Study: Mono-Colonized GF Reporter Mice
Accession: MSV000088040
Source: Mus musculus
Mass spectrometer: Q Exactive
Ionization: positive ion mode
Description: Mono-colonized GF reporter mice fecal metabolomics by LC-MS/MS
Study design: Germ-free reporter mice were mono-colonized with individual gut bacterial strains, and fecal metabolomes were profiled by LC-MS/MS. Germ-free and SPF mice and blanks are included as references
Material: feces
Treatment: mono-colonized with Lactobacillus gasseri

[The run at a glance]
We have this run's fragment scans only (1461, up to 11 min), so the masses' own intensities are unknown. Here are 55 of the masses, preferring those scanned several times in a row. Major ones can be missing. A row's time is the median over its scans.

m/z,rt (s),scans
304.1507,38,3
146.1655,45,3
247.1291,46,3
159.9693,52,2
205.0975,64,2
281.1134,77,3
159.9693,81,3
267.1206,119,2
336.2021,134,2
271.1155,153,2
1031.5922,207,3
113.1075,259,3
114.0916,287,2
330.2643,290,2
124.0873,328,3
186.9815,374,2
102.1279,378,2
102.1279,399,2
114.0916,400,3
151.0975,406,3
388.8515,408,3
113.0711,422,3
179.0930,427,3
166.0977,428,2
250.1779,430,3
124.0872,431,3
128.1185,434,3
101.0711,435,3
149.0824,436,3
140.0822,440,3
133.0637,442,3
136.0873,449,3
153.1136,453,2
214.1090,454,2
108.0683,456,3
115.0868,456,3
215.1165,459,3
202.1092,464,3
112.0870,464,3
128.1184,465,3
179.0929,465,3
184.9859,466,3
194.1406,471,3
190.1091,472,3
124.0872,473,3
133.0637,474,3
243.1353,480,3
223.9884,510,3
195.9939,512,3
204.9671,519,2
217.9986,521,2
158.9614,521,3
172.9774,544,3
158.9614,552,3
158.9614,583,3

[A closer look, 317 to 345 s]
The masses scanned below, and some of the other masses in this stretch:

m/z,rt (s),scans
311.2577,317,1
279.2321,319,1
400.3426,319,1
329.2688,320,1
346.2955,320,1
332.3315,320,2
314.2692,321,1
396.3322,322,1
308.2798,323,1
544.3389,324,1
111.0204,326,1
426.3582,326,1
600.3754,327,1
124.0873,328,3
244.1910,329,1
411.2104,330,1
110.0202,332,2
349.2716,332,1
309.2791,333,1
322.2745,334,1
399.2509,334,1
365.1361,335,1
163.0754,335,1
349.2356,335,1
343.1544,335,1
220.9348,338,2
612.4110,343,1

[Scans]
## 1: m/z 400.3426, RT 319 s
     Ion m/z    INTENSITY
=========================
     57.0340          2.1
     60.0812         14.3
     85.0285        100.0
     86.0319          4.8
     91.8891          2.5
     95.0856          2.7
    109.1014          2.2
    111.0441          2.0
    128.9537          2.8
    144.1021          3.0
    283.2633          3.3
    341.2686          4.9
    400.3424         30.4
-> Ion formula C23H46NO4+; adduct and structure open.
Peak formulas, by exact mass: 400.3424 C23H46NO4+ precursor; 341.2686 C20H37O4+ (loss of C3H9N); 85.0285 C4H5O2+; 60.0812 C3H10N+

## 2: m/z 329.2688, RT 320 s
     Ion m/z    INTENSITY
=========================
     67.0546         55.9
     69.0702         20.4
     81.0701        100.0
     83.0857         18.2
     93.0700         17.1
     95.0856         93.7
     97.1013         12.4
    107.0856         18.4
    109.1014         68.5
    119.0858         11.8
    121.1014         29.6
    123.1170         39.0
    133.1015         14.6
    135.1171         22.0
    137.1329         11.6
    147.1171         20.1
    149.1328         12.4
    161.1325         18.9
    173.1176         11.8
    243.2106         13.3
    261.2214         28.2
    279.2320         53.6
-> Likely formula C19H36O4 ([M+H]+, ion C19H37O4+).
Peak formulas, by exact mass: 279.2320 C18H31O2+; 261.2214 C18H29O+; 243.2106 C18H27+; 173.1176 C9H17O3+ (loss of C10H20O); 161.1325 C12H17+; 149.1328 C11H17+; 147.1171 C11H15+; 137.1329 C10H17+ (loss of C9H20O4); 135.1171 C10H15+; 133.1015 C10H13+; 123.1170 C9H15+; 121.1014 C9H13+; 119.0858 C9H11+; 109.1014 C8H13+; 107.0856 C8H11+; 97.1013 C7H13+; 95.0856 C7H11+; 93.0700 C7H9+; 83.0857 C6H11+; 81.0701 C6H9+; 69.0702 C5H9+; 67.0546 C5H7+

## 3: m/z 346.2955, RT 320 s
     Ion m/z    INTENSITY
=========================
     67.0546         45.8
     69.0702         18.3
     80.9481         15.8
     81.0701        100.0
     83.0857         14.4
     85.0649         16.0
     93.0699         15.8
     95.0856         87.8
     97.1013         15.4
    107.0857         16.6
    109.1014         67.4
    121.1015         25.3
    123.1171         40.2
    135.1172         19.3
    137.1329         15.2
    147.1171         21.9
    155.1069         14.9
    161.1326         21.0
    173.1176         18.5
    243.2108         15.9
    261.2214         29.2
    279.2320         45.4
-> Elutes with scan 2, and together they fit one molecule, C19H36O4, as [M+H]+ there and [M+NH4]+ here. That would make the ion C19H40NO4+.
Peak formulas, by exact mass: 279.2320 C18H31O2+; 261.2214 C18H29O+; 243.2108 C18H27+; 173.1176 C9H17O3+ (loss of C10H23NO); 161.1326 C12H17+; 155.1069 C9H15O2+; 147.1171 C11H15+; 137.1329 C10H17+; 135.1172 C10H15+; 123.1171 C9H15+; 121.1015 C9H13+; 109.1014 C8H13+; 107.0857 C8H11+; 97.1013 C7H13+; 95.0856 C7H11+; 93.0699 C7H9+; 85.0649 C5H9O+; 83.0857 C6H11+; 81.0701 C6H9+; 69.0702 C5H9+; 67.0546 C5H7+

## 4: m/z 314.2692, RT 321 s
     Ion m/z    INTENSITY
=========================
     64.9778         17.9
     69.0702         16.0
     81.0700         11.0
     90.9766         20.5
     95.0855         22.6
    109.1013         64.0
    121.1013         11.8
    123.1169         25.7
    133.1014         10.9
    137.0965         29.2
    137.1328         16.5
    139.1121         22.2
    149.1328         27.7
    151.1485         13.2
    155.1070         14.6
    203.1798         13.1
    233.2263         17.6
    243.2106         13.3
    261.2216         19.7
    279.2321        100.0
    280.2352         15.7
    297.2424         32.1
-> Ion formula C18H36NO3+; adduct and structure open.
Peak formulas, by exact mass: 297.2424 C18H33O3+ (loss of NH3); 279.2321 C18H31O2+ (loss of H2O + NH3); 261.2216 C18H29O+ (loss of 2 H2O + NH3); 243.2106 C18H27+; 233.2263 C17H29+; 203.1798 C15H23+; 155.1070 C9H15O2+ (loss of C9H21NO); 151.1485 C11H19+ (loss of C7H17NO3); 149.1328 C11H17+; 139.1121 C9H15O+ (loss of C9H21NO2); 137.1328 C10H17+ (loss of C8H19NO3); 137.0965 C9H13O+; 133.1014 C10H13+; 123.1169 C9H15+ (loss of C9H21NO3); 121.1013 C9H13+; 109.1013 C8H13+; 95.0855 C7H11+; 81.0700 C6H9+; 69.0702 C5H9+

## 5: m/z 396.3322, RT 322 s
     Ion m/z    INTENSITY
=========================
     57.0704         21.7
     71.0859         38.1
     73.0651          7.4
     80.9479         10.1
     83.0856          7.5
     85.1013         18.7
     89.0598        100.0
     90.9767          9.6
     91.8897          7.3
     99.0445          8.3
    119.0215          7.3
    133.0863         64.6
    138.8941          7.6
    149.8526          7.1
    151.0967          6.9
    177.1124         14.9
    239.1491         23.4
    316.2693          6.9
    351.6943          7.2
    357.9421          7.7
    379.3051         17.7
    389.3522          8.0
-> Likely formula C20H42O6 ([M+NH4]+, ion C20H46NO6+). Likely class: Organooxygen compounds.
Candidates for C20H42O6 [M+NH4]+, with the chance of each: 2-[2-[2-[2-(2-decoxyethoxy)ethoxy]ethoxy]ethoxy]ethanol, CCCCCCCCCCOCCOCCOCCOCCOCCO (52%); CCCCC(C)CCCCOCCOCCOCCOCCOCCO (6%); CCCCCCC(C)CCOCCOCCOCCOCCOCCO (5%); CC(C)CCCCCCCOCCOCCOCCOCCOCCO (4%); CCCCCC(C)CCCOCCOCCOCCOCCOCCO (4%); other (29%)
Peak formulas, by exact mass: 379.3051 C20H43O6+ (loss of NH3); 239.1491 C10H23O6+ (loss of C10H23N); 177.1124 C8H17O4+; 151.0967 C6H15O4+; 133.0863 C6H13O3+; 99.0445 C5H7O2+; 89.0598 C4H9O2+; 85.1013 C6H13+; 83.0856 C6H11+; 73.0651 C4H9O+; 71.0859 C5H11+; 57.0704 C4H9+

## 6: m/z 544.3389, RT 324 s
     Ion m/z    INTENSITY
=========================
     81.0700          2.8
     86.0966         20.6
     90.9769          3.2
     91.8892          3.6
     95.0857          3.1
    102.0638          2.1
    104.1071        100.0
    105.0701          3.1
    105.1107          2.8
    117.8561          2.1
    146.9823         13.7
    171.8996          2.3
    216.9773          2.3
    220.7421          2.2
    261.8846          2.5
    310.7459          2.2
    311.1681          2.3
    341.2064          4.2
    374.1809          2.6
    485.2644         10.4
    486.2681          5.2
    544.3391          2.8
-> C26H52NO7P, [M+Na]+: LPC 18:1 or an isomer (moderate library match).
Peak formulas, by exact mass: 544.3391 C26H52NNaO7P+ precursor; 485.2644 C23H43NaO7P+ (loss of C3H9N); 146.9823 C2H5NaO4P+; 104.1071 C5H14NO+; 95.0857 C7H11+; 86.0966 C5H12N+; 81.0700 C6H9+

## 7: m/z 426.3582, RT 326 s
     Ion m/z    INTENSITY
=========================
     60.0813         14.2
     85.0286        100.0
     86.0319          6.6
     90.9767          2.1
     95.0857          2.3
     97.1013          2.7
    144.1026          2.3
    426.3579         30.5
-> Ion formula C25H48NO4+; adduct and structure open.
Peak formulas, by exact mass: 426.3579 C25H48NO4+ precursor; 85.0286 C4H5O2+; 60.0813 C3H10N+

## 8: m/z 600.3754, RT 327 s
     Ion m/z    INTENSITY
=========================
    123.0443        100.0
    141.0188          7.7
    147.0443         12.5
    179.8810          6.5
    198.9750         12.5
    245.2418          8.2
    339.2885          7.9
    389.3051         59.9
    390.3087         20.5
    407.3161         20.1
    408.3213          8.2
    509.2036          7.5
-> Likely formula C31H50O10 ([M+NH4]+, ion C31H54NO10+).
Peak formulas, by exact mass: 407.3161 C25H43O4+ (loss of C6H11NO6); 389.3051 C25H41O3+; 147.0443 C9H7O2+; 141.0188 C6H5O4+; 123.0443 C7H7O2+

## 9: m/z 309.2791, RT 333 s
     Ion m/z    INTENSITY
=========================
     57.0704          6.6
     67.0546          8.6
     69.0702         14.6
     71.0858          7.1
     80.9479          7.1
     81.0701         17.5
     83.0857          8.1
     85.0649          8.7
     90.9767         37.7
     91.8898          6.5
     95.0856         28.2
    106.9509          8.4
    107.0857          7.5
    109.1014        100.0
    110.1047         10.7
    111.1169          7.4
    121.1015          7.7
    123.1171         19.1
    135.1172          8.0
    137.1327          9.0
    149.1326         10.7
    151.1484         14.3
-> Ion formula C20H37O2+; adduct and structure open.
Peak formulas, by exact mass: 151.1484 C11H19+ (loss of C9H18O2); 149.1326 C11H17+ (loss of C9H20O2); 137.1327 C10H17+ (loss of C10H20O2); 135.1172 C10H15+ (loss of C10H22O2); 123.1171 C9H15+ (loss of C11H22O2); 121.1015 C9H13+ (loss of C11H24O2); 111.1169 C8H15+ (loss of C12H22O2); 109.1014 C8H13+; 107.0857 C8H11+; 95.0856 C7H11+; 85.0649 C5H9O+; 83.0857 C6H11+; 81.0701 C6H9+; 71.0858 C5H11+; 69.0702 C5H9+; 67.0546 C5H7+; 57.0704 C4H9+

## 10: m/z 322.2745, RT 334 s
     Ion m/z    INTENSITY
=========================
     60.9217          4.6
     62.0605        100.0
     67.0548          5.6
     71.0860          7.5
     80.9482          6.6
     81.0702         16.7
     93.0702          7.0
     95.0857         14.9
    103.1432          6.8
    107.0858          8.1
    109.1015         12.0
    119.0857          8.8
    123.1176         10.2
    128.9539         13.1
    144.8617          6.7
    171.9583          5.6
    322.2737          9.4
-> Level 3: NAE 18:3 | C20H35NO2 | [M+H]+.
Peak formulas, by exact mass: 322.2737 C20H36NO2+ precursor; 123.1176 C9H15+ (loss of C11H21NO2); 119.0857 C9H11+; 109.1015 C8H13+; 107.0858 C8H11+; 95.0857 C7H11+; 93.0702 C7H9+; 81.0702 C6H9+; 71.0860 C5H11+; 67.0548 C5H7+; 62.0605 C2H8NO+

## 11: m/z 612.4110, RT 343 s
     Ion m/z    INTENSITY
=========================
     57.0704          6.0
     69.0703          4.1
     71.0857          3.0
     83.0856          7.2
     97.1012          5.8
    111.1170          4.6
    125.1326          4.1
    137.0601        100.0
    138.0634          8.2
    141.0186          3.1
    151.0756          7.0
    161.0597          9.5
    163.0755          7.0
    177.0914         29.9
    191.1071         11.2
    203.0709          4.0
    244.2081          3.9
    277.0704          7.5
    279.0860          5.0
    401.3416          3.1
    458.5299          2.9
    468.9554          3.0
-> Likely formula C33H54O9 ([M+NH4]+, ion C33H58NO9+). Likely class: Prenol lipids.
Peak formulas, by exact mass: 279.0860 C14H15O6+; 277.0704 C14H13O6+; 203.0709 C12H11O3+; 191.1071 C12H15O2+; 177.0914 C11H13O2+; 163.0755 C10H11O2+; 161.0597 C10H9O2+; 151.0756 C9H11O2+; 137.0601 C8H9O2+; 125.1326 C9H17+; 111.1170 C8H15+; 97.1012 C7H13+; 83.0856 C6H11+; 69.0703 C5H9+; 57.0704 C4H9+

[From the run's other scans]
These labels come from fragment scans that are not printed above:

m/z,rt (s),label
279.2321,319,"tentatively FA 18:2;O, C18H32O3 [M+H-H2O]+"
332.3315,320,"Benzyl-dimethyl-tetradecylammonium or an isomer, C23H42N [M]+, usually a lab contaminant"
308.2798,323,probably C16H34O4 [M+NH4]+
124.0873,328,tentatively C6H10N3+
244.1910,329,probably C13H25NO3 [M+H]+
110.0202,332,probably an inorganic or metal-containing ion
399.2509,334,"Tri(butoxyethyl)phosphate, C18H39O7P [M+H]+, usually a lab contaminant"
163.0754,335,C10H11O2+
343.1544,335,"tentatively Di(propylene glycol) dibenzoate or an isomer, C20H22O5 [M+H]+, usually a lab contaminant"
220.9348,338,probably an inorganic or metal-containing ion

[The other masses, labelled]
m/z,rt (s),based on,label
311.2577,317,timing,probably [M+H-H2O]+ of the molecule that gives 329.2688 (C19H36O4)
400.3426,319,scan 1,C23H46NO4+
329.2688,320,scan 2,probably C19H36O4 [M+H]+
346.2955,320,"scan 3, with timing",probably [M+NH4]+ of the molecule that gives 329.2688 (C19H36O4)
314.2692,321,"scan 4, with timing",probably [M+NH4]+ of the molecule that gives 279.2321 (tentatively FA 18:2;O)
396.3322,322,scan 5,probably C20H42O6 [M+NH4]+
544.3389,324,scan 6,"tentatively LPC 18:1 or an isomer, C26H52NO7P [M+Na]+"
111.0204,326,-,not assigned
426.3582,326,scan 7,C25H48NO4+
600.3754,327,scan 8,probably C31H50O10 [M+NH4]+
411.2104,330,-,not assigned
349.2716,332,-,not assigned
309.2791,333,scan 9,C20H37O2+
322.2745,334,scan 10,"NAE 18:3, C20H35NO2 [M+H]+"
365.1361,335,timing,"probably [M+Na]+ of the molecule that gives 343.1544 (tentatively Di(propylene glycol) dibenzoate or an isomer), usually a lab contaminant"
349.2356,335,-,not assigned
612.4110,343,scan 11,probably C33H54O9 [M+NH4]+

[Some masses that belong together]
- At 319 s, 2 masses probably come from one molecule, tentatively FA 18:2;O (C18H32O3): 279.2321 [M+H-H2O]+ and 314.2692 [M+NH4]+.
- At 320 s, 3 masses probably come from one molecule, C19H36O4: 329.2688 [M+H]+, 346.2955 [M+NH4]+ and 311.2577 [M+H-H2O]+.
- At 335 s, 2 masses probably come from one molecule, tentatively Di(propylene glycol) dibenzoate or an isomer (C20H22O5), usually a lab contaminant: 343.1544 [M+H]+ and 365.1361 [M+Na]+.